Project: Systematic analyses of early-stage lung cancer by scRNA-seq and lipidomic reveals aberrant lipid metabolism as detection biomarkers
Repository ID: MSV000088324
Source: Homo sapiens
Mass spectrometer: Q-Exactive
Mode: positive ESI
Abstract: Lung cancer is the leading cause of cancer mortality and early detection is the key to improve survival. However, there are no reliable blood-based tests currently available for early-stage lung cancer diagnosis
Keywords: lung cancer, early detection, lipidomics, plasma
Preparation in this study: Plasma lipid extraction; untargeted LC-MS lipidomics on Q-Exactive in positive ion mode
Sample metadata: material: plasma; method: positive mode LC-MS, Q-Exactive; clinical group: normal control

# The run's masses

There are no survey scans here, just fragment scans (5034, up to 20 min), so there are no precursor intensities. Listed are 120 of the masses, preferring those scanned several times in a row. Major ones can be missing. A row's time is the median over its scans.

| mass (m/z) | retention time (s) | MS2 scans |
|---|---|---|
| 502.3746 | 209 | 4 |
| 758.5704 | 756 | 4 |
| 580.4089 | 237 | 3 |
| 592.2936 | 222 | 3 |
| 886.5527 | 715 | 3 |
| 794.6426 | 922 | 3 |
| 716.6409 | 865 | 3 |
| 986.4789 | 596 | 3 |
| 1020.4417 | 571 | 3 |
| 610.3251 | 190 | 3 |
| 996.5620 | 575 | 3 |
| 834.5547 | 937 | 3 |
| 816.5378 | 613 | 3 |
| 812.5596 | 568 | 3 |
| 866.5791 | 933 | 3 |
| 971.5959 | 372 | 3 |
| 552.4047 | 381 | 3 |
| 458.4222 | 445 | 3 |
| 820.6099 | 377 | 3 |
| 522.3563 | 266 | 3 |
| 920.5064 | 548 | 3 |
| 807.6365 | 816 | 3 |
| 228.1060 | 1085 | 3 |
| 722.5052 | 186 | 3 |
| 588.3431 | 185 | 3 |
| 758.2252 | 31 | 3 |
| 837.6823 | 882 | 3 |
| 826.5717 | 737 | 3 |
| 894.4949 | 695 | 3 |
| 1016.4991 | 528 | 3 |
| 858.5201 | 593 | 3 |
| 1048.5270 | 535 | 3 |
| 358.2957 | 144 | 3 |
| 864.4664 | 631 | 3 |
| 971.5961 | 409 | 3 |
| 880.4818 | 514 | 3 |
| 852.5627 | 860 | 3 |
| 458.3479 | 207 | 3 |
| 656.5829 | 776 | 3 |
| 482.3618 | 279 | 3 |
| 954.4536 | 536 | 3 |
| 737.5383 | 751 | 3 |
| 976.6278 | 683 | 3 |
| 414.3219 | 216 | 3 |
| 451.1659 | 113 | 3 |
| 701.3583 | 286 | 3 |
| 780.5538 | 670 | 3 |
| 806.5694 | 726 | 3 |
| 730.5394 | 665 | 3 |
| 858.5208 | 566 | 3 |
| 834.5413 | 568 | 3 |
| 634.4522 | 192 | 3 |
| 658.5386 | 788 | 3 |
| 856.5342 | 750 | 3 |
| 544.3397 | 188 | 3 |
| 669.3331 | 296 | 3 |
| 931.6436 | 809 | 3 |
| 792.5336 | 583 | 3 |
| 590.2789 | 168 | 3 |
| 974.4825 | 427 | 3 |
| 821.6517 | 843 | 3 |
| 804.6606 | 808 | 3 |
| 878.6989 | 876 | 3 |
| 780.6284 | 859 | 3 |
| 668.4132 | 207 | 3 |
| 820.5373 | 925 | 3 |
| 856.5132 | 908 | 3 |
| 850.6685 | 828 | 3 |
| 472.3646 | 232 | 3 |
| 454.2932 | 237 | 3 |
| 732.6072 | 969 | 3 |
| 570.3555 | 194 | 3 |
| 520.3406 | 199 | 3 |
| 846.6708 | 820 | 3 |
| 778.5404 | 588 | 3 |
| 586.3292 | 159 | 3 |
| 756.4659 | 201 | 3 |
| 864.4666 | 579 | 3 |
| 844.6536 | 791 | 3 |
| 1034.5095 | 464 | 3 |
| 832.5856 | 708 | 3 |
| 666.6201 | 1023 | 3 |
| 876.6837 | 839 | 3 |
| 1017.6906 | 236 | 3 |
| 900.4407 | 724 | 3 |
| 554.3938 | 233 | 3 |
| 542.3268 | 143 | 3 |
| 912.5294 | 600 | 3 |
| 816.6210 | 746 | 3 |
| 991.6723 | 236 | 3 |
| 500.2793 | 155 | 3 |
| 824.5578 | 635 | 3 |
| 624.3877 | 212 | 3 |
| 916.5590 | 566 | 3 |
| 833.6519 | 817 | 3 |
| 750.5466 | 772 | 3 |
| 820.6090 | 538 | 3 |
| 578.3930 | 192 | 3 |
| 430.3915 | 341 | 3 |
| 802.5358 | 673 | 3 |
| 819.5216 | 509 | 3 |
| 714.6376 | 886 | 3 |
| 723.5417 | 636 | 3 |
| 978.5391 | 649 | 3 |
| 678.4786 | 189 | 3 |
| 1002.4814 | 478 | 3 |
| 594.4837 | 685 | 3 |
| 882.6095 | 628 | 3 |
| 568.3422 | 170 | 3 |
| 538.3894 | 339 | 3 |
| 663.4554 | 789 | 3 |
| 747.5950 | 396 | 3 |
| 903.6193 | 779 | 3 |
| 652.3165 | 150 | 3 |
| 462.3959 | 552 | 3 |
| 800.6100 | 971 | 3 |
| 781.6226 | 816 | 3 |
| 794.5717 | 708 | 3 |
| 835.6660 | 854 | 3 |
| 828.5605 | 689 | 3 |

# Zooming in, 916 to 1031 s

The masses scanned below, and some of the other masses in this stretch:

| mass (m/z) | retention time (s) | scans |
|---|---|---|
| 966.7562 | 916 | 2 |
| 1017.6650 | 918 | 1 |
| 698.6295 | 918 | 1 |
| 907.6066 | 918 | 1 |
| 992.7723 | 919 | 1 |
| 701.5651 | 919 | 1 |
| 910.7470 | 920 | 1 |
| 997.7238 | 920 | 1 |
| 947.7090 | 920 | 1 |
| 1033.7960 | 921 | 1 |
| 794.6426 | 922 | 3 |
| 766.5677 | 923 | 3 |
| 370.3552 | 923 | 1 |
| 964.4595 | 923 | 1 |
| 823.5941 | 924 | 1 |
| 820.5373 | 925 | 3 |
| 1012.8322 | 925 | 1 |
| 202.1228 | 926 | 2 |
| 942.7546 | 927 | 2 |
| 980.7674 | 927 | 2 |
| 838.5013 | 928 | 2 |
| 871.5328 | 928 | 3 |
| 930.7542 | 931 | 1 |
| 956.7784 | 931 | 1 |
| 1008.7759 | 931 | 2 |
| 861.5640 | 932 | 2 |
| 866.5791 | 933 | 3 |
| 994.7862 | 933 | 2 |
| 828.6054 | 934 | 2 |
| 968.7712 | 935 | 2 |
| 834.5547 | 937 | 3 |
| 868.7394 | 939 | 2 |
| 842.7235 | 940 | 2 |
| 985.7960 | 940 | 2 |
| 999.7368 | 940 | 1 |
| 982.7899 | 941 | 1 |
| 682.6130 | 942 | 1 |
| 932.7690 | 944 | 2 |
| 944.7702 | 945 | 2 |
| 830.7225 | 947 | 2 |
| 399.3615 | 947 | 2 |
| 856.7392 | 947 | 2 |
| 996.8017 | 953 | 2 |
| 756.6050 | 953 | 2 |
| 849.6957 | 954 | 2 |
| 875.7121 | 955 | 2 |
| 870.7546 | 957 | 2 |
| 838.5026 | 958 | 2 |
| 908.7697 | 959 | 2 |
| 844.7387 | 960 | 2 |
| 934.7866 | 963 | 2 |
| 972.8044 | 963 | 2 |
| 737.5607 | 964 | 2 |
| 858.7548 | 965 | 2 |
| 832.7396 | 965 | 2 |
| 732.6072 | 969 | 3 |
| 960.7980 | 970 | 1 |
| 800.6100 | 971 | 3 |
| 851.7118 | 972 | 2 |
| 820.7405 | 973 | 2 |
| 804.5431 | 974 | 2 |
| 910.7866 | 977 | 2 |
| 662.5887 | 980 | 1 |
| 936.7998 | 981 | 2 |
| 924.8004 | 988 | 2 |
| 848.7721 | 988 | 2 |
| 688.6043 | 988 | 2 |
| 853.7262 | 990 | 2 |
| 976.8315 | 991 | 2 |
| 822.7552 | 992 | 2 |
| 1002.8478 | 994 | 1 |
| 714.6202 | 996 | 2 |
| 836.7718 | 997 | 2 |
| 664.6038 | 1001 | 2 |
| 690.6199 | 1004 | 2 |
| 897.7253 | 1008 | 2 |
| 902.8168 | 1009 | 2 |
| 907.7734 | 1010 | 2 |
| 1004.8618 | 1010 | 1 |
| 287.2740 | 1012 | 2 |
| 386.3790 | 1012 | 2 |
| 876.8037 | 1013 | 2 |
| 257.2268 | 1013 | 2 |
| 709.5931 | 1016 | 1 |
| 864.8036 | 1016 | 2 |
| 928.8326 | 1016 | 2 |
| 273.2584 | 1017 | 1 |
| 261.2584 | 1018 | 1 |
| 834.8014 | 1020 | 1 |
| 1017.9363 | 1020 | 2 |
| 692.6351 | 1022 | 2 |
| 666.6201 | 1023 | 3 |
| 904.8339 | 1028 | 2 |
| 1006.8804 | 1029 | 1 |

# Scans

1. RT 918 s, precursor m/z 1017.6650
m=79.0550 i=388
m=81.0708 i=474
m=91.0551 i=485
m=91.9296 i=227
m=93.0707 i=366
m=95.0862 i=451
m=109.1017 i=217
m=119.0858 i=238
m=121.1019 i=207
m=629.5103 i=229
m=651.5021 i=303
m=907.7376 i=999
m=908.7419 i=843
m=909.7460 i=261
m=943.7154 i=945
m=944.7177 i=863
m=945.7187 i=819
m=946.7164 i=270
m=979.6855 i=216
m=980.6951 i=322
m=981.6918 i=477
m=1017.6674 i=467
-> Neutral losses: HCl to 981.6918. Fragments with one fitting formula: 121.1019 C9H13+, 109.1017 C8H13+, 95.0862 C7H11+, 93.0707 C7H9+, 91.0551 C7H7+, 81.0708 C6H9+, 79.0550 C6H7+. Possible markers: 91.0551 (benzyl or tropylium). Formula: undetermined. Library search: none.

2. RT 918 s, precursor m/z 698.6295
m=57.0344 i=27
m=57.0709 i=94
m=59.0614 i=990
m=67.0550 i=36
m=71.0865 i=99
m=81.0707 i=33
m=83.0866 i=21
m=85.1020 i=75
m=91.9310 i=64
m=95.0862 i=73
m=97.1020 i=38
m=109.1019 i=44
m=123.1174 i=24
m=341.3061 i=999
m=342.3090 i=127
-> Tentative composition C42H84NO6+. Much of the strong signal is not assigned to this ion.

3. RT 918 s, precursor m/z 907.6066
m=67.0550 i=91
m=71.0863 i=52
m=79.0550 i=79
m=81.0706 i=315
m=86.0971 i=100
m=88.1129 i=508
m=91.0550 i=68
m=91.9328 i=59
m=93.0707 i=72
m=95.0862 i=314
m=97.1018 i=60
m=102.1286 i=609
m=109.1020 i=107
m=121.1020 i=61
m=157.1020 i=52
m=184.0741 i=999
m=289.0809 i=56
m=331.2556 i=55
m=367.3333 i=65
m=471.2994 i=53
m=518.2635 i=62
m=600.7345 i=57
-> Fragments with one fitting formula: 157.1020 C12H13+, 121.1020 C9H13+, 109.1020 C8H13+, 102.1286 C6H16N+, 97.1018 C7H13+, 95.0862 C7H11+, 93.0707 C7H9+, 91.0550 C7H7+, 88.1129 C5H14N+, 86.0971 C5H12N+, 81.0706 C6H9+, 79.0550 C6H7+, 71.0863 C5H11+, 67.0550 C5H7+. Formula: undetermined. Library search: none.

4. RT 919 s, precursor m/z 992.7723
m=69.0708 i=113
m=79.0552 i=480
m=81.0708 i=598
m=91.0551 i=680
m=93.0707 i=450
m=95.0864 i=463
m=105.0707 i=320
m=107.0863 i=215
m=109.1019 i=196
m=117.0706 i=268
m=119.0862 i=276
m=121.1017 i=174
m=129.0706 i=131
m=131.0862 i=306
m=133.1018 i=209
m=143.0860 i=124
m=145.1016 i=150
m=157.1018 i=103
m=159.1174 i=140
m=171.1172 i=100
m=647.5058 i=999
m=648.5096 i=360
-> triacylglycerol; TG 62:14; C65H98O6; [M+NH4]+.
Peak assignments:
- 647.5058: C43H67O4+
- 171.1172: C13H15+
- 159.1174: C12H15+
- 157.1018: C12H13+
- 145.1016: C11H13+
- 143.0860: C11H11+
- 133.1018: C10H13+
- 131.0862: C10H11+
- 129.0706: C10H9+
- 121.1017: C9H13+
- 119.0862: C9H11+
- 117.0706: C9H9+
- 109.1019: C8H13+
- 107.0863: C8H11+
- 105.0707: C8H9+
- 95.0864: C7H11+
- 93.0707: C7H9+
- 91.0551: C7H7+
- 81.0708: C6H9+
- 79.0552: C6H7+
- 69.0708: C5H9+

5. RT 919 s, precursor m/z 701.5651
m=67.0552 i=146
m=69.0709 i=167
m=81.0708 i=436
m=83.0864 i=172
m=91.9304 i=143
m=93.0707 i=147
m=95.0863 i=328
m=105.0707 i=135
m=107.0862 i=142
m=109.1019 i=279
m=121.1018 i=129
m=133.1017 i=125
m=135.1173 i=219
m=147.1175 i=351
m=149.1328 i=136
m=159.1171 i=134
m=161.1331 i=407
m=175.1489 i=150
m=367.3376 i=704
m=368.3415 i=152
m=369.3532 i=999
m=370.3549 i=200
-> Fragments with one fitting formula: 147.1175 C11H15+, 121.1018 C9H13+, 109.1019 C8H13+, 107.0862 C8H11+, 105.0707 C8H9+, 95.0863 C7H11+, 93.0707 C7H9+, 83.0864 C6H11+, 81.0708 C6H9+, 69.0709 C5H9+, 67.0552 C5H7+. Formula: undetermined. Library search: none.

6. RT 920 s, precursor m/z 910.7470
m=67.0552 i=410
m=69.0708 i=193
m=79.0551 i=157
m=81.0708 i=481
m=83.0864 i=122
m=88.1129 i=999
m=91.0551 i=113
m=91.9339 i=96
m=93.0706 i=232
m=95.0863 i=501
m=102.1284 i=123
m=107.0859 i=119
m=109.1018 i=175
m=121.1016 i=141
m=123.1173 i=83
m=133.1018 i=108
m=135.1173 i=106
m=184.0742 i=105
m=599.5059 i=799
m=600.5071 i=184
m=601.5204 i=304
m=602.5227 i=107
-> Tentative composition C57H100NO7+. A better scan would help confirm this. (p = 0.87).
Peak assignments:
- 601.5204: C39H69O4+
- 599.5059: C39H67O4+
- 135.1173: C10H15+
- 133.1018: C10H13+
- 123.1173: C9H15+
- 121.1016: C9H13+
- 109.1018: C8H13+
- 107.0859: C8H11+
- 95.0863: C7H11+
- 93.0706: C7H9+
- 91.0551: C7H7+
- 83.0864: C6H11+
- 81.0708: C6H9+
- 79.0551: C6H7+
- 69.0708: C5H9+
- 67.0552: C5H7+

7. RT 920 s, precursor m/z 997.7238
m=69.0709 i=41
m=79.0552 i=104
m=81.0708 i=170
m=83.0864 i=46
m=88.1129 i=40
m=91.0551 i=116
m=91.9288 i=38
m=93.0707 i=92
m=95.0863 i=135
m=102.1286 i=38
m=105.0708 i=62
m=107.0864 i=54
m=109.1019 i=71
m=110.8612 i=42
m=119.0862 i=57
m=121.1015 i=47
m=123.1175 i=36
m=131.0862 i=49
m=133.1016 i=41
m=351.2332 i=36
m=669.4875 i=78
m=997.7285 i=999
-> Appears at about the same time as scan 4, and the two masses fit one molecule, C65H98O6, as [M+NH4]+ there and [M+Na]+ here. So this ion is probably C65H98NaO6+.
Peak assignments:
- 997.7285: C65H98NaO6+ (precursor)
- 133.1016: C10H13+
- 131.0862: C10H11+
- 123.1175: C9H15+
- 121.1015: C9H13+
- 119.0862: C9H11+
- 109.1019: C8H13+
- 107.0864: C8H11+
- 105.0708: C8H9+
- 95.0863: C7H11+
- 93.0707: C7H9+
- 91.0551: C7H7+
- 83.0864: C6H11+
- 81.0708: C6H9+
- 79.0552: C6H7+
- 69.0709: C5H9+

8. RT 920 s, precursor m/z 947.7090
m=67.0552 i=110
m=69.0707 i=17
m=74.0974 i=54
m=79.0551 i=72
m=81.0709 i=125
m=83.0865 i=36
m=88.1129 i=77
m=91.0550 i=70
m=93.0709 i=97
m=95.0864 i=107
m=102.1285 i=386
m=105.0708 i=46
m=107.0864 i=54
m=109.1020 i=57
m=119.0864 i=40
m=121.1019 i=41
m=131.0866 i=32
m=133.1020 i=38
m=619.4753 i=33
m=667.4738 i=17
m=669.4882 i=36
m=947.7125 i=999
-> Composition C61H96NaO6+; not identified further. (p = 0.98). Likely class: Glycerolipids. This ion alone may not settle the call.
Peak assignments:
- 947.7125: C61H96NaO6+ (precursor)
- 133.1020: C10H13+
- 131.0866: C10H11+
- 121.1019: C9H13+
- 119.0864: C9H11+
- 109.1020: C8H13+
- 107.0864: C8H11+
- 105.0708: C8H9+
- 95.0864: C7H11+
- 93.0709: C7H9+
- 91.0550: C7H7+
- 83.0865: C6H11+
- 81.0709: C6H9+
- 79.0551: C6H7+
- 69.0707: C5H9+
- 67.0552: C5H7+

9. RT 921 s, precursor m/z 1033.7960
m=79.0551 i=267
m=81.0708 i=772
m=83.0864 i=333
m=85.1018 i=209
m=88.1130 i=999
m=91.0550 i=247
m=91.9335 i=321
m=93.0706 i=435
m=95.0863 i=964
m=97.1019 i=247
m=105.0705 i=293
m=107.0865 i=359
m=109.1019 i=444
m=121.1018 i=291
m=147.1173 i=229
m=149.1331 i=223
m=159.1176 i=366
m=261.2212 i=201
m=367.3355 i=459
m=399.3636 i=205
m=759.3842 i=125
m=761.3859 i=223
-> Composition C67H105N2O6+; not identified further. This ion alone may not settle the call. (p = 0.94).
Peak assignments:
- 261.2212: C18H29O+
- 159.1176: C12H15+
- 149.1331: C11H17+
- 147.1173: C11H15+
- 121.1018: C9H13+
- 109.1019: C8H13+
- 107.0865: C8H11+
- 105.0705: C8H9+
- 97.1019: C7H13+
- 95.0863: C7H11+
- 93.0706: C7H9+
- 91.0550: C7H7+
- 88.1130: C5H14N+
- 85.1018: C6H13+
- 83.0864: C6H11+
- 81.0708: C6H9+
- 79.0551: C6H7+

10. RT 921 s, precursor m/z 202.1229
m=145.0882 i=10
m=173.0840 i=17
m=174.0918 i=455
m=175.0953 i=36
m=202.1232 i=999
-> [M+H]+ of C13H15NO; best candidate, uncertain: 6-ethoxy-2,4-dimethylquinoline, CCOc1ccc2nc(C)cc(C)c2c1. (p = 0.67). Likely class: Quinolines and derivatives.
Peak assignments:
- 202.1232: C13H16NO+ (precursor)
- 174.0918: C11H12NO+ (loss of C2H4)
Candidates for C13H15NO [M+H]+, with the chance of each:
- 6-ethoxy-2,4-dimethylquinoline, CCOc1ccc2nc(C)cc(C)c2c1, p=67%
- other, p=33%

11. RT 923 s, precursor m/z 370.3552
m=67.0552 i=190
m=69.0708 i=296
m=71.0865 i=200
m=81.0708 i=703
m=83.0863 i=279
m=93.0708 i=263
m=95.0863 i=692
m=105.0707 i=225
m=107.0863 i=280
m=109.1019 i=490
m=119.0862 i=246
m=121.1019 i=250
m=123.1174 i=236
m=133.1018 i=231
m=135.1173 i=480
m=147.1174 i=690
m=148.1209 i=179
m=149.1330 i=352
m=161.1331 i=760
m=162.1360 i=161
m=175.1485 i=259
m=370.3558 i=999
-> Composition C27H45+; not identified further. (p = 0.98) Likely class: Steroids and steroid derivatives. What was isolated is the M+1 isotope of that ion.

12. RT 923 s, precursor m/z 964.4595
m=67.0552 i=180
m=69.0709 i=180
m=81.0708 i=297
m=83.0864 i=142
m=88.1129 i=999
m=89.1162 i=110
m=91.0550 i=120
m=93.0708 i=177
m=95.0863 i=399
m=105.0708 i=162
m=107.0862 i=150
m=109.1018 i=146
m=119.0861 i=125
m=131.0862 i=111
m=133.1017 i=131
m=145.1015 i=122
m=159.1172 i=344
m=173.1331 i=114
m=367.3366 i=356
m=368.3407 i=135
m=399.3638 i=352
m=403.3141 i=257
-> Fragments with one fitting formula: 133.1017 C10H13+, 131.0862 C10H11+, 119.0861 C9H11+, 109.1018 C8H13+, 107.0862 C8H11+, 105.0708 C8H9+, 95.0863 C7H11+, 93.0708 C7H9+, 91.0550 C7H7+, 88.1129 C5H14N+, 83.0864 C6H11+, 81.0708 C6H9+, 69.0709 C5H9+, 67.0552 C5H7+. Formula: undetermined. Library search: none.

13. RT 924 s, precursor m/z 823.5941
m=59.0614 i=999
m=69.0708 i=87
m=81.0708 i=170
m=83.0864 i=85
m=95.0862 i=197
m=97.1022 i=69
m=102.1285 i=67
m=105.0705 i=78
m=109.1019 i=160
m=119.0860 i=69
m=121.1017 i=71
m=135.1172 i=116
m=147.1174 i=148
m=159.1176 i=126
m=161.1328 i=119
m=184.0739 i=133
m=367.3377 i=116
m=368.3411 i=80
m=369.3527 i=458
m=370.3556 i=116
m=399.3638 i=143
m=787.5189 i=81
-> Fragments with one fitting formula: 159.1176 C12H15+, 121.1017 C9H13+, 119.0860 C9H11+, 109.1019 C8H13+, 105.0705 C8H9+, 102.1285 C6H16N+, 97.1022 C7H13+, 95.0862 C7H11+, 83.0864 C6H11+, 81.0708 C6H9+, 69.0708 C5H9+, 59.0614 C2H7N2+. Formula: undetermined. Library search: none.

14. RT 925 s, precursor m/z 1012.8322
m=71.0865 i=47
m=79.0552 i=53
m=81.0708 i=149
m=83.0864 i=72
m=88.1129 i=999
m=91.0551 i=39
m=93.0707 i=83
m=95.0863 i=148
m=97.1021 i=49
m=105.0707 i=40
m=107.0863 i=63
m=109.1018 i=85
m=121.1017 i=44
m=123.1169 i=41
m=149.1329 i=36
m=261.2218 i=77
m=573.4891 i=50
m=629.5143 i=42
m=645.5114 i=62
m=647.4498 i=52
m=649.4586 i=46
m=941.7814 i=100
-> Fragments with one fitting formula: 109.1018 C8H13+, 107.0863 C8H11+, 95.0863 C7H11+, 93.0707 C7H9+, 88.1129 C5H14N+, 83.0864 C6H11+, 81.0708 C6H9+, 79.0552 C6H7+. Formula: undetermined. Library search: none.

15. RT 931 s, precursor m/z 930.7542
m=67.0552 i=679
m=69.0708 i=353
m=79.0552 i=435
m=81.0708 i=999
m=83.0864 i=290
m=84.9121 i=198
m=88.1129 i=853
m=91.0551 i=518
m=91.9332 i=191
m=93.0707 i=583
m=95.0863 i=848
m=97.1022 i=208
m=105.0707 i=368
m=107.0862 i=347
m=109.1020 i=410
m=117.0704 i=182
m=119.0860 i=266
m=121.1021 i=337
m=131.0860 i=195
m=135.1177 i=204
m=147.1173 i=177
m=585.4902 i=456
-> Composition C60H100NO6+; not identified further. (p = 0.95). Likely class: Glycerolipids.
Peak assignments:
- 585.4902: C38H65O4+
- 147.1173: C11H15+
- 135.1177: C10H15+
- 131.0860: C10H11+
- 121.1021: C9H13+
- 119.0860: C9H11+
- 117.0704: C9H9+
- 109.1020: C8H13+
- 107.0862: C8H11+
- 105.0707: C8H9+
- 97.1022: C7H13+
- 95.0863: C7H11+
- 93.0707: C7H9+
- 91.0551: C7H7+
- 83.0864: C6H11+
- 81.0708: C6H9+
- 79.0552: C6H7+
- 69.0708: C5H9+
- 67.0552: C5H7+

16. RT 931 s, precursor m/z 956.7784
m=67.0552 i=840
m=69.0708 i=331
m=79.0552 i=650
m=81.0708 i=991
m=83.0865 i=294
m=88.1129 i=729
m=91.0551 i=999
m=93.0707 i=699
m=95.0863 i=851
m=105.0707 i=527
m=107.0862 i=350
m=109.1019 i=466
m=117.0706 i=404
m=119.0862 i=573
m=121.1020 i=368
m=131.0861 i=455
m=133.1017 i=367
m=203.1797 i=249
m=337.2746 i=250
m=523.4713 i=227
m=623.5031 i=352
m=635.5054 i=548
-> Composition C62H102NO6+; not identified further. (p = 0.96). Likely class: Glycerolipids.
Peak assignments:
- 635.5054: C42H67O4+
- 623.5031: C41H67O4+
- 337.2746: C21H37O3+
- 203.1797: C15H23+
- 133.1017: C10H13+
- 131.0861: C10H11+
- 121.1020: C9H13+
- 119.0862: C9H11+
- 117.0706: C9H9+
- 109.1019: C8H13+
- 107.0862: C8H11+
- 105.0707: C8H9+
- 95.0863: C7H11+
- 93.0707: C7H9+
- 91.0551: C7H7+
- 83.0865: C6H11+
- 81.0708: C6H9+
- 79.0552: C6H7+
- 69.0708: C5H9+
- 67.0552: C5H7+

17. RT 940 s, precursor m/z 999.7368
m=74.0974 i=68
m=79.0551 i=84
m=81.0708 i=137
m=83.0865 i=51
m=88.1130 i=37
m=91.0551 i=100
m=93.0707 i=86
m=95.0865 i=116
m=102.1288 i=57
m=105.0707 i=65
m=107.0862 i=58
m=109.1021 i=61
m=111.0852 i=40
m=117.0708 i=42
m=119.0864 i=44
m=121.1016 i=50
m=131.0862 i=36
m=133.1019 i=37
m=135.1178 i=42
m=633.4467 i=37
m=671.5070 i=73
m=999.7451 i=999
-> Tentative composition C65H100NaO6+.
Peak assignments:
- 999.7451: C65H100NaO6+ (precursor)
- 135.1178: C10H15+
- 133.1019: C10H13+
- 131.0862: C10H11+
- 121.1016: C9H13+
- 119.0864: C9H11+
- 117.0708: C9H9+
- 109.1021: C8H13+
- 107.0862: C8H11+
- 105.0707: C8H9+
- 95.0865: C7H11+
- 93.0707: C7H9+
- 91.0551: C7H7+
- 83.0865: C6H11+
- 81.0708: C6H9+
- 79.0551: C6H7+

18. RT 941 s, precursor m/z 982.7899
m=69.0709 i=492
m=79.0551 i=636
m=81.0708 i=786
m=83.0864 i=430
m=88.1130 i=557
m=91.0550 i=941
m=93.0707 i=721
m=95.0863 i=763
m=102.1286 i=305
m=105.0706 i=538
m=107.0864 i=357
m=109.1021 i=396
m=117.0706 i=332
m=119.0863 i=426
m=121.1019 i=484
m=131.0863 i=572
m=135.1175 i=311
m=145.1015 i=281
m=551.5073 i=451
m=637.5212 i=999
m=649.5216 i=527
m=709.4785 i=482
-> Composition C64H104NO6+; not identified further. (p = 0.99). Likely class: Glycerolipids.
Peak assignments:
- 649.5216: C43H69O4+
- 637.5212: C42H69O4+
- 551.5073: C35H67O4+
- 145.1015: C11H13+
- 135.1175: C10H15+
- 131.0863: C10H11+
- 121.1019: C9H13+
- 119.0863: C9H11+
- 117.0706: C9H9+
- 109.1021: C8H13+
- 107.0864: C8H11+
- 105.0706: C8H9+
- 95.0863: C7H11+
- 93.0707: C7H9+
- 91.0550: C7H7+
- 83.0864: C6H11+
- 81.0708: C6H9+
- 79.0551: C6H7+
- 69.0709: C5H9+

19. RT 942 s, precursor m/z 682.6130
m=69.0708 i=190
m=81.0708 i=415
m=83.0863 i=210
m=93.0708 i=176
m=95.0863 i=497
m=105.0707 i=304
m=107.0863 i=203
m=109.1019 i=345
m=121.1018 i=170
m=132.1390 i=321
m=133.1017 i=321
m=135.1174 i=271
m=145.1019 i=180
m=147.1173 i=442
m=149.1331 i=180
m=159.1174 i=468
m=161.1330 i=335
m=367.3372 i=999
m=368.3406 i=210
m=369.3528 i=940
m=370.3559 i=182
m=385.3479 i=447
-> Composition C45H80NO3+; not identified further. (p = 0.92). Likely class: Steroids and steroid derivatives.
Peak assignments:
- 385.3479: C27H45O+
- 369.3528: C27H45+
- 367.3372: C27H43+
- 161.1330: C12H17+
- 159.1174: C12H15+
- 149.1331: C11H17+
- 147.1173: C11H15+
- 145.1019: C11H13+
- 135.1174: C10H15+
- 133.1017: C10H13+
- 121.1018: C9H13+
- 109.1019: C8H13+
- 107.0863: C8H11+
- 105.0707: C8H9+
- 95.0863: C7H11+
- 93.0708: C7H9+
- 83.0863: C6H11+
- 81.0708: C6H9+
- 69.0708: C5H9+

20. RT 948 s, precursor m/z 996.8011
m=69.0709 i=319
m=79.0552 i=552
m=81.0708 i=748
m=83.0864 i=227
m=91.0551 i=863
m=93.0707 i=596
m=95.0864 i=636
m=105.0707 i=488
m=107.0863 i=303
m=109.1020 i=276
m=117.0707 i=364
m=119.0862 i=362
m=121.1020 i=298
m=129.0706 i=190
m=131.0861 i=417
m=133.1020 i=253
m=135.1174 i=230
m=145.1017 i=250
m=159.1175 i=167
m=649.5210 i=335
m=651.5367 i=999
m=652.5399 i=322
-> Level 3: TG 62:12 | C65H102O6 | [M+NH4]+.
Peak assignments:
- 651.5367: C43H71O4+
- 649.5210: C43H69O4+
- 159.1175: C12H15+
- 145.1017: C11H13+
- 135.1174: C10H15+
- 133.1020: C10H13+
- 131.0861: C10H11+
- 129.0706: C10H9+
- 121.1020: C9H13+
- 119.0862: C9H11+
- 117.0707: C9H9+
- 109.1020: C8H13+
- 107.0863: C8H11+
- 105.0707: C8H9+
- 95.0864: C7H11+
- 93.0707: C7H9+
- 91.0551: C7H7+
- 83.0864: C6H11+
- 81.0708: C6H9+
- 79.0552: C6H7+
- 69.0709: C5H9+

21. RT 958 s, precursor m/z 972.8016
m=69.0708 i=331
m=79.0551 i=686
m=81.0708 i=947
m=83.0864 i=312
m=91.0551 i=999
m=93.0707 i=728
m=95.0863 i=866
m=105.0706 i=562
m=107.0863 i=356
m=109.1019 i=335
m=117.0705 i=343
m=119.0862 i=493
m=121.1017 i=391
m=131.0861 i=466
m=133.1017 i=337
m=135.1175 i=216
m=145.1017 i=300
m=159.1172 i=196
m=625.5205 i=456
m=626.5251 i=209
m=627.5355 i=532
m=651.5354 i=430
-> [M+NH4]+ of TG 60:10, C63H102O6 (rule-based lipid annotation).
Peak assignments:
- 651.5354: C43H71O4+
- 627.5355: C41H71O4+
- 625.5205: C41H69O4+
- 159.1172: C12H15+
- 145.1017: C11H13+
- 135.1175: C10H15+
- 133.1017: C10H13+
- 131.0861: C10H11+
- 121.1017: C9H13+
- 119.0862: C9H11+
- 117.0705: C9H9+
- 109.1019: C8H13+
- 107.0863: C8H11+
- 105.0706: C8H9+
- 95.0863: C7H11+
- 93.0707: C7H9+
- 91.0551: C7H7+
- 83.0864: C6H11+
- 81.0708: C6H9+
- 79.0551: C6H7+
- 69.0708: C5H9+

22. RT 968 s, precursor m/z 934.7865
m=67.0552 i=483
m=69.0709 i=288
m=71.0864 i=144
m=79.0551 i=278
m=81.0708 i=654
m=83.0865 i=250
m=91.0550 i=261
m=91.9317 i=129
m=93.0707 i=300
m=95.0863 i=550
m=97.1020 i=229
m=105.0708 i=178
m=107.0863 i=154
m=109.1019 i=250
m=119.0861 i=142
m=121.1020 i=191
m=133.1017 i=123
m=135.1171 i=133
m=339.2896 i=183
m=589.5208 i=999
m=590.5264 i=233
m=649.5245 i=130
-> Lipid: TG 57:8 (C60H100O6, [M+NH4]+).
Peak assignments:
- 649.5245: C43H69O4+
- 589.5208: C38H69O4+
- 339.2896: C21H39O3+
- 135.1171: C10H15+
- 133.1017: C10H13+
- 121.1020: C9H13+
- 119.0861: C9H11+
- 109.1019: C8H13+
- 107.0863: C8H11+
- 105.0708: C8H9+
- 97.1020: C7H13+
- 95.0863: C7H11+
- 93.0707: C7H9+
- 91.0550: C7H7+
- 83.0865: C6H11+
- 81.0708: C6H9+
- 79.0551: C6H7+
- 71.0864: C5H11+
- 69.0709: C5H9+
- 67.0552: C5H7+

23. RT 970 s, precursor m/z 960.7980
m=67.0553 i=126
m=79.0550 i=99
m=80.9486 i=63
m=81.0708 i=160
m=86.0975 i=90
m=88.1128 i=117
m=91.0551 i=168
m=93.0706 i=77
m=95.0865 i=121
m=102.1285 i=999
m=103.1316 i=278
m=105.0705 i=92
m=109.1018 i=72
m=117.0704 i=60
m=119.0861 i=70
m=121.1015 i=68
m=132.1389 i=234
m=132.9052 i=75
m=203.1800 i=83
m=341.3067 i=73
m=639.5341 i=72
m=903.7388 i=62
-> Fragments with one fitting formula: 132.1389 C7H18NO+, 119.0861 C9H11+, 117.0704 C9H9+, 109.1018 C8H13+, 105.0705 C8H9+, 102.1285 C6H16N+, 95.0865 C7H11+, 93.0706 C7H9+, 91.0551 C7H7+, 88.1128 C5H14N+, 86.0975 C5H12N+, 81.0708 C6H9+, 79.0550 C6H7+, 67.0553 C5H7+. Possible markers: 91.0551 (benzyl or tropylium). Formula: undetermined. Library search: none.

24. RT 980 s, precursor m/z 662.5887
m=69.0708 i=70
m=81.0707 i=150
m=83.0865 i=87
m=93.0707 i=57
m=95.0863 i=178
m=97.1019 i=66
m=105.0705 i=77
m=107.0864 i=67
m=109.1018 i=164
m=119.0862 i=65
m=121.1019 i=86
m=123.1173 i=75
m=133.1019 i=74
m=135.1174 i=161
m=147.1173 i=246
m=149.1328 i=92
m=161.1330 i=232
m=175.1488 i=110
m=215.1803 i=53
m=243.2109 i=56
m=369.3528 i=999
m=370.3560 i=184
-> Fragments are those of a cholesteryl ester. Mass fits CE 18:4, C45H72O2, as [M+NH4]+.
Peak assignments:
- 369.3528: C27H45+
- 243.2109: C18H27+
- 215.1803: C16H23+
- 175.1488: C13H19+
- 161.1330: C12H17+
- 149.1328: C11H17+
- 147.1173: C11H15+
- 135.1174: C10H15+
- 133.1019: C10H13+
- 123.1173: C9H15+
- 121.1019: C9H13+
- 119.0862: C9H11+
- 109.1018: C8H13+
- 107.0864: C8H11+
- 105.0705: C8H9+
- 97.1019: C7H13+
- 95.0863: C7H11+
- 93.0707: C7H9+
- 83.0865: C6H11+
- 81.0707: C6H9+
- 69.0708: C5H9+

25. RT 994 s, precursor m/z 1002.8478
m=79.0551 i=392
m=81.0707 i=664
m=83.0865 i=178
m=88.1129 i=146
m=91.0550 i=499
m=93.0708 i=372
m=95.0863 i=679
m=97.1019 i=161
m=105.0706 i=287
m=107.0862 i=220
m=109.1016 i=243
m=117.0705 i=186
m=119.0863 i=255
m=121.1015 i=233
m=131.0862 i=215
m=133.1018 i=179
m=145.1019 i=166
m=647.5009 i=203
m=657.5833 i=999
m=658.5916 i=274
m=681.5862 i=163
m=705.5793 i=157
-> Composition C65H112NO6+; not identified further. (p = 0.99). Likely class: Glycerolipids.
Peak assignments:
- 681.5862: C45H77O4+
- 658.5916: C46H76NO+
- 657.5833: C43H77O4+
- 145.1019: C11H13+
- 133.1018: C10H13+
- 131.0862: C10H11+
- 121.1015: C9H13+
- 119.0863: C9H11+
- 117.0705: C9H9+
- 109.1016: C8H13+
- 107.0862: C8H11+
- 105.0706: C8H9+
- 97.1019: C7H13+
- 95.0863: C7H11+
- 93.0708: C7H9+
- 91.0550: C7H7+
- 83.0865: C6H11+
- 81.0707: C6H9+
- 79.0551: C6H7+

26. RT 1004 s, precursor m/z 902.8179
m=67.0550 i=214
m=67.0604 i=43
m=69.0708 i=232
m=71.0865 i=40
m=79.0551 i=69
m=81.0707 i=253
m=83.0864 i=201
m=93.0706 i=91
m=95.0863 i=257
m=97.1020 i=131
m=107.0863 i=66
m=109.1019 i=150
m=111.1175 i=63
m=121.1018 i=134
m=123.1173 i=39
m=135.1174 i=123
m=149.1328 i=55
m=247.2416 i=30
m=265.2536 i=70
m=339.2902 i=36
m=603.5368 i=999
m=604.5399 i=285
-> [M+NH4]+ of TG 54:3, C57H104O6 (rule-based lipid annotation).
Peak assignments:
- 603.5368: C39H71O4+
- 265.2536: C18H33O+
- 149.1328: C11H17+
- 135.1174: C10H15+
- 121.1018: C9H13+
- 111.1175: C8H15+
- 109.1019: C8H13+
- 107.0863: C8H11+
- 97.1020: C7H13+
- 95.0863: C7H11+
- 93.0706: C7H9+
- 83.0864: C6H11+
- 81.0707: C6H9+
- 79.0551: C6H7+
- 71.0865: C5H11+
- 69.0708: C5H9+
- 67.0550: C5H7+

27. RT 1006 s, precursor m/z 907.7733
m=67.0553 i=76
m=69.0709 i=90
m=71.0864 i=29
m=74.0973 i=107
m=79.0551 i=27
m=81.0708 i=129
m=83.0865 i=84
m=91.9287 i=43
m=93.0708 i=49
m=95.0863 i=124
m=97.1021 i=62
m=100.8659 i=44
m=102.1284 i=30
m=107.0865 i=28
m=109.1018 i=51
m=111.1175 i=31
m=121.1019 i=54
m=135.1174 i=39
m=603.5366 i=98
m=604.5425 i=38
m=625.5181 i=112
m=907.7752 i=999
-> Appears at about the same time as scan 26, and together they fit one molecule, C57H104O6, as [M+NH4]+ there and [M+Na]+ here. So this ion is probably C57H104NaO6+.
Peak assignments:
- 907.7752: C57H104NaO6+ (precursor)
- 625.5181: C39H70NaO4+
- 135.1174: C10H15+
- 121.1019: C9H13+
- 111.1175: C8H15+
- 109.1018: C8H13+
- 107.0865: C8H11+
- 97.1021: C7H13+
- 95.0863: C7H11+
- 93.0708: C7H9+
- 83.0865: C6H11+
- 81.0708: C6H9+
- 79.0551: C6H7+
- 71.0864: C5H11+
- 69.0709: C5H9+
- 67.0553: C5H7+

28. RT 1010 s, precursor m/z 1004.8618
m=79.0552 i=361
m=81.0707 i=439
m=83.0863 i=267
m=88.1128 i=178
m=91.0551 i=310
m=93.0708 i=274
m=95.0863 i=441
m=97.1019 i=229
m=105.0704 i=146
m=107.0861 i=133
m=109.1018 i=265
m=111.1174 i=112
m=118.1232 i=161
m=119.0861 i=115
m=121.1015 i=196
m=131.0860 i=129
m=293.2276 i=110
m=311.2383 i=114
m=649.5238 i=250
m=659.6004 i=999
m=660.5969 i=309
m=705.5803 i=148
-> Composition C65H114NO6+; not identified further. (p = 0.98). Likely class: Glycerolipids.
Peak assignments:
- 660.5969: C42H78NO4+
- 659.6004: C43H79O4+
- 649.5238: C43H69O4+
- 311.2383: C22H31O+
- 293.2276: C22H29+
- 131.0860: C10H11+
- 121.1015: C9H13+
- 119.0861: C9H11+
- 111.1174: C8H15+
- 109.1018: C8H13+
- 107.0861: C8H11+
- 105.0704: C8H9+
- 97.1019: C7H13+
- 95.0863: C7H11+
- 93.0708: C7H9+
- 91.0551: C7H7+
- 83.0863: C6H11+
- 81.0707: C6H9+
- 79.0552: C6H7+

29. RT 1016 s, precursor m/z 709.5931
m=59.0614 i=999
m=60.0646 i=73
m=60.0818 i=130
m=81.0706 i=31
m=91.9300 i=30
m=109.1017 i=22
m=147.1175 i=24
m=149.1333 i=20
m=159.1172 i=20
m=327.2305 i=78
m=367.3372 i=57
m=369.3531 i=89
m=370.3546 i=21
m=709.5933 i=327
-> Composition C48H78NaO2+; not identified further. This ion alone may not settle the call. Much of the strong signal is not assigned to this ion.

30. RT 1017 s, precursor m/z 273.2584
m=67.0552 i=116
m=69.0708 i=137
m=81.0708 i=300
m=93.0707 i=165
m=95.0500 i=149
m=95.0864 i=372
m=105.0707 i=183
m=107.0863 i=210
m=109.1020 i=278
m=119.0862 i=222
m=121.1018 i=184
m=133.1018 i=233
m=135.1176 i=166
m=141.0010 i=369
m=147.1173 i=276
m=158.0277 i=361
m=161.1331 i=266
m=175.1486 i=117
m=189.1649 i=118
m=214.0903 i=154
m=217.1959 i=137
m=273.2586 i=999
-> Tentative composition C20H33+. (p = 0.74).
Peak assignments:
- 273.2586: C20H33+ (precursor)
- 217.1959: C16H25+ (loss of C4H8)
- 189.1649: C14H21+ (loss of C6H12)
- 175.1486: C13H19+ (loss of C7H14)
- 161.1331: C12H17+ (loss of C8H16)
- 147.1173: C11H15+ (loss of C9H18)
- 135.1176: C10H15+ (loss of C10H18)
- 133.1018: C10H13+ (loss of C10H20)
- 121.1018: C9H13+ (loss of C11H20)
- 119.0862: C9H11+ (loss of C11H22)
- 109.1020: C8H13+ (loss of C12H20)
- 107.0863: C8H11+ (loss of C12H22)
- 105.0707: C8H9+ (loss of C12H24)
- 95.0864: C7H11+ (loss of C13H22)
- 93.0707: C7H9+ (loss of C13H24)
- 81.0708: C6H9+ (loss of C14H24)
- 69.0708: C5H9+
- 67.0552: C5H7+

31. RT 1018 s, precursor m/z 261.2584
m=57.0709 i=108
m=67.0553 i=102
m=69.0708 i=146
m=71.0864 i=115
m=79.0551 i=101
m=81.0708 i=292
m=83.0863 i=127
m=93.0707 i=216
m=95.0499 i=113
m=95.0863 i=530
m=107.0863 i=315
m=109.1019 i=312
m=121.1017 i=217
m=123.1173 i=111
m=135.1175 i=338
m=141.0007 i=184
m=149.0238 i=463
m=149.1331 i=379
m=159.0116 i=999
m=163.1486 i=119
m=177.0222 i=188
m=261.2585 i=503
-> Tentative composition C19H33+. (p = 0.76).
Peak assignments:
- 261.2585: C19H33+ (precursor)
- 163.1486: C12H19+ (loss of C7H14)
- 149.1331: C11H17+ (loss of C8H16)
- 135.1175: C10H15+ (loss of C9H18)
- 123.1173: C9H15+ (loss of C10H18)
- 121.1017: C9H13+ (loss of C10H20)
- 109.1019: C8H13+ (loss of C11H20)
- 107.0863: C8H11+ (loss of C11H22)
- 95.0863: C7H11+ (loss of C12H22)
- 93.0707: C7H9+ (loss of C12H24)
- 83.0863: C6H11+ (loss of C13H22)
- 81.0708: C6H9+ (loss of C13H24)
- 79.0551: C6H7+ (loss of C13H26)
- 71.0864: C5H11+ (loss of C14H22)
- 69.0708: C5H9+ (loss of C14H24)
- 67.0553: C5H7+ (loss of C14H26)
- 57.0709: C4H9+

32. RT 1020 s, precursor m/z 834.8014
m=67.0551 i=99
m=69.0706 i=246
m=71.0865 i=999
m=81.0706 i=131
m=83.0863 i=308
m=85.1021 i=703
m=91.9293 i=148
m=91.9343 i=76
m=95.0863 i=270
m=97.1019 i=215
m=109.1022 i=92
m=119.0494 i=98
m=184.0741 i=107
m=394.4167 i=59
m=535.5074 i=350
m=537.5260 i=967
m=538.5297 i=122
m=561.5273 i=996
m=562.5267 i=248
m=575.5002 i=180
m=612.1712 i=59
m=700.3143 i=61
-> Composition C53H104NO5+; not identified further. (p = 0.99). Likely class: Glycerolipids.
Peak assignments:
- 562.5267: C36H68NO3+
- 561.5273: C37H69O3+
- 537.5260: C35H69O3+
- 119.0494: C8H7O+
- 109.1022: C8H13+
- 97.1019: C7H13+
- 95.0863: C7H11+
- 85.1021: C6H13+
- 83.0863: C6H11+
- 81.0706: C6H9+
- 71.0865: C5H11+
- 69.0706: C5H9+
- 67.0551: C5H7+

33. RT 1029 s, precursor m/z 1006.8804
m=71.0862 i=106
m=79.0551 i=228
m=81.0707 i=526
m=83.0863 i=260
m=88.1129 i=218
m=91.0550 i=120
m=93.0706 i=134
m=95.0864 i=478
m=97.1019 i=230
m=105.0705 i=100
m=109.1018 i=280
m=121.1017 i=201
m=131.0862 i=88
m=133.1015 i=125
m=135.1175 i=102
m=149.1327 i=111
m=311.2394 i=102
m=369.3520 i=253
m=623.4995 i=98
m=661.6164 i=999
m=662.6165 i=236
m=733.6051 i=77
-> Composition C65H116NO6+; not identified further. (p = 0.99). Likely class: Glycerolipids.
Peak assignments:
- 662.6165: C42H80NO4+
- 661.6164: C43H81O4+
- 369.3520: C27H45+
- 311.2394: C22H31O+
- 149.1327: C11H17+
- 135.1175: C10H15+
- 133.1015: C10H13+
- 131.0862: C10H11+
- 121.1017: C9H13+
- 109.1018: C8H13+
- 105.0705: C8H9+
- 97.1019: C7H13+
- 95.0864: C7H11+
- 93.0706: C7H9+
- 91.0550: C7H7+
- 83.0863: C6H11+
- 81.0707: C6H9+
- 79.0551: C6H7+
- 71.0862: C5H11+

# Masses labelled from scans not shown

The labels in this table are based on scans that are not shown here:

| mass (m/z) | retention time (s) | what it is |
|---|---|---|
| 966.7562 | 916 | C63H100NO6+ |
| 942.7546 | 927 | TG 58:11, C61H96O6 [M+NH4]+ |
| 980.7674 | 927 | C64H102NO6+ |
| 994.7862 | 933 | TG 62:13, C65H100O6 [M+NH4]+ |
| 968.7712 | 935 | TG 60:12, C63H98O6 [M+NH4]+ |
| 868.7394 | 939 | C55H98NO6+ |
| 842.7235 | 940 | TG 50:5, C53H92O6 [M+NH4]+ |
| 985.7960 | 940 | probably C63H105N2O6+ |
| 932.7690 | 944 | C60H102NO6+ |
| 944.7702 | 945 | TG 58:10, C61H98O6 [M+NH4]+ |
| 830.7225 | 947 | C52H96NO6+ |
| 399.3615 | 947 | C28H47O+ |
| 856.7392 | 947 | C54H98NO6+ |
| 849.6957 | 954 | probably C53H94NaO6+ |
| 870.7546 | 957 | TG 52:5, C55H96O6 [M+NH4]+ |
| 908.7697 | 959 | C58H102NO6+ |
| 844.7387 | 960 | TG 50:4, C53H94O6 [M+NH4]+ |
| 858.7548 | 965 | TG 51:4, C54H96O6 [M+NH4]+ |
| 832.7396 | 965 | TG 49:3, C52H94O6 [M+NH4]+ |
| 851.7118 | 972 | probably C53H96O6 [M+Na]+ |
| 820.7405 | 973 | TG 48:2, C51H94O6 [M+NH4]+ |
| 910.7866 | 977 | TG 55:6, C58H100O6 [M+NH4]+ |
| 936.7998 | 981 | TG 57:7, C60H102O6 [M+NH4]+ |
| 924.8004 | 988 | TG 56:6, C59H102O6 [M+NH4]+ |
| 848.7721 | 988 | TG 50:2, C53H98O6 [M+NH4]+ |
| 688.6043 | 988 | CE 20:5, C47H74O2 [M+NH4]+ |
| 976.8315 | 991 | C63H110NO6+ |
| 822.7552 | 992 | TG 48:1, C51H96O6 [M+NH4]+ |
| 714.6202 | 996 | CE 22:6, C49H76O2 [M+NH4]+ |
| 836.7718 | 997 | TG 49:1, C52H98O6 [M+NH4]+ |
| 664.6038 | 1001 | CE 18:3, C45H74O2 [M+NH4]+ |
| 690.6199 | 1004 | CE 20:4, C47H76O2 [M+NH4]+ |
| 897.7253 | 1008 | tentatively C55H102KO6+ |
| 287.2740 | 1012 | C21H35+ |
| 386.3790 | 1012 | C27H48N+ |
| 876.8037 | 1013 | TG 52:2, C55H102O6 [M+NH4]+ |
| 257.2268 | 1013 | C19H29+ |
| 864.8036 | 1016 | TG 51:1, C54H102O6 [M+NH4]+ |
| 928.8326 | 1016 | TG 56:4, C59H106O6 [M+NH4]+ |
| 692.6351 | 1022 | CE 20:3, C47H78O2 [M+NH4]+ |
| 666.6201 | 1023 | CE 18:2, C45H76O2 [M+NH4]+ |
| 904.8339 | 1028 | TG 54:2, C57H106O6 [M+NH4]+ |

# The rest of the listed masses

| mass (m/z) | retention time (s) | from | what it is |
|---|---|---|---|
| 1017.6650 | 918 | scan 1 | unknown |
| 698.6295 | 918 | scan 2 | tentatively C42H84NO6+ (the spectrum may be mixed) |
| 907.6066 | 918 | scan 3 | unknown |
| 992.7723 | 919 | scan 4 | TG 62:14, C65H98O6 [M+NH4]+ |
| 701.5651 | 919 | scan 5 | unknown |
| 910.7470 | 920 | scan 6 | tentatively C57H100NO7+ |
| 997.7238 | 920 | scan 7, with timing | probably [M+Na]+ of the molecule that gives 992.7723 (TG 62:14) |
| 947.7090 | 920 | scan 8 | probably C61H96NaO6+ |
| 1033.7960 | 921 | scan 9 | probably C67H105N2O6+ |
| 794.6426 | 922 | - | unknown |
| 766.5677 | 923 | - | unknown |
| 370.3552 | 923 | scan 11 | perhaps an isotope peak of C27H45+ |
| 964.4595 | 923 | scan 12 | unknown |
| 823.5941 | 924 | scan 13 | unknown |
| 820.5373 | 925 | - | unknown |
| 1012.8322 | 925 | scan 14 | unknown |
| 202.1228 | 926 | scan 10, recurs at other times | tentatively 6-ethoxy-2,4-dimethylquinoline, C13H15NO [M+H]+ (perhaps background, or a peak's tail) |
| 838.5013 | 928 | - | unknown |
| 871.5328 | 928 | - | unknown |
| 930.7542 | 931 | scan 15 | C60H100NO6+ |
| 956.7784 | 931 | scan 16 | C62H102NO6+ |
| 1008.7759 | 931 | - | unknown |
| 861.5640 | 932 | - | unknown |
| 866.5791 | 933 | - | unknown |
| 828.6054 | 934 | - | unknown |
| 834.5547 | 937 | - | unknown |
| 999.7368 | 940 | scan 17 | tentatively C65H100NaO6+ |
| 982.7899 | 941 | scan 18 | C64H104NO6+ |
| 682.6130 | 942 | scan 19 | C45H80NO3+ |
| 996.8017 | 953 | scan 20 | TG 62:12, C65H102O6 [M+NH4]+ |
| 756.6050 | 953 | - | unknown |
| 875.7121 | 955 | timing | probably [M+Na]+ of the molecule that gives 870.7546 (TG 52:5) |
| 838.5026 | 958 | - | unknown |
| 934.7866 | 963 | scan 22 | TG 57:8, C60H100O6 [M+NH4]+ |
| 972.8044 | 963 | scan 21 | TG 60:10, C63H102O6 [M+NH4]+ |
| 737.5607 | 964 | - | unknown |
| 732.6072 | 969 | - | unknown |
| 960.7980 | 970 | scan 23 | unknown |
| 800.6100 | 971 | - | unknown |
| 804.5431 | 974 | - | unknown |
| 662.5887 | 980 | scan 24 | CE 18:4, C45H72O2 [M+NH4]+ |
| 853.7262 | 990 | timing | probably [M+Na]+ of the molecule that gives 848.7721 (TG 50:2) |
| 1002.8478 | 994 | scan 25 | C65H112NO6+ |
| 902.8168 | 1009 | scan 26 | TG 54:3, C57H104O6 [M+NH4]+ |
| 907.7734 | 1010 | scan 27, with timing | probably [M+Na]+ of the molecule that gives 902.8168 (TG 54:3) |
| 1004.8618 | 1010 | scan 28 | C65H114NO6+ |
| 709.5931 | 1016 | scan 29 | probably C48H78NaO2+ (the spectrum may be mixed) |
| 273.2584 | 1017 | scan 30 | tentatively C20H33+ |
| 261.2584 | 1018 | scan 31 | tentatively C19H33+ |
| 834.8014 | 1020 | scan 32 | C53H104NO5+ |
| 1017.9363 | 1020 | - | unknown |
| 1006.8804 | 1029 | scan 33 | C65H116NO6+ |

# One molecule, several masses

- At 919 s, 2 masses probably come from one molecule, TG 62:14 (C65H98O6): 992.7723 [M+NH4]+ and 997.7238 [M+Na]+.
- At 957 s, 2 masses probably come from one molecule, TG 52:5 (C55H96O6): 870.7546 [M+NH4]+ and 875.7121 [M+Na]+.
- At 988 s, 2 masses probably come from one molecule, TG 50:2 (C53H98O6): 848.7721 [M+NH4]+ and 853.7262 [M+Na]+.
- At 1009 s, 2 masses probably come from one molecule, TG 54:3 (C57H104O6): 902.8168 [M+NH4]+ and 907.7734 [M+Na]+.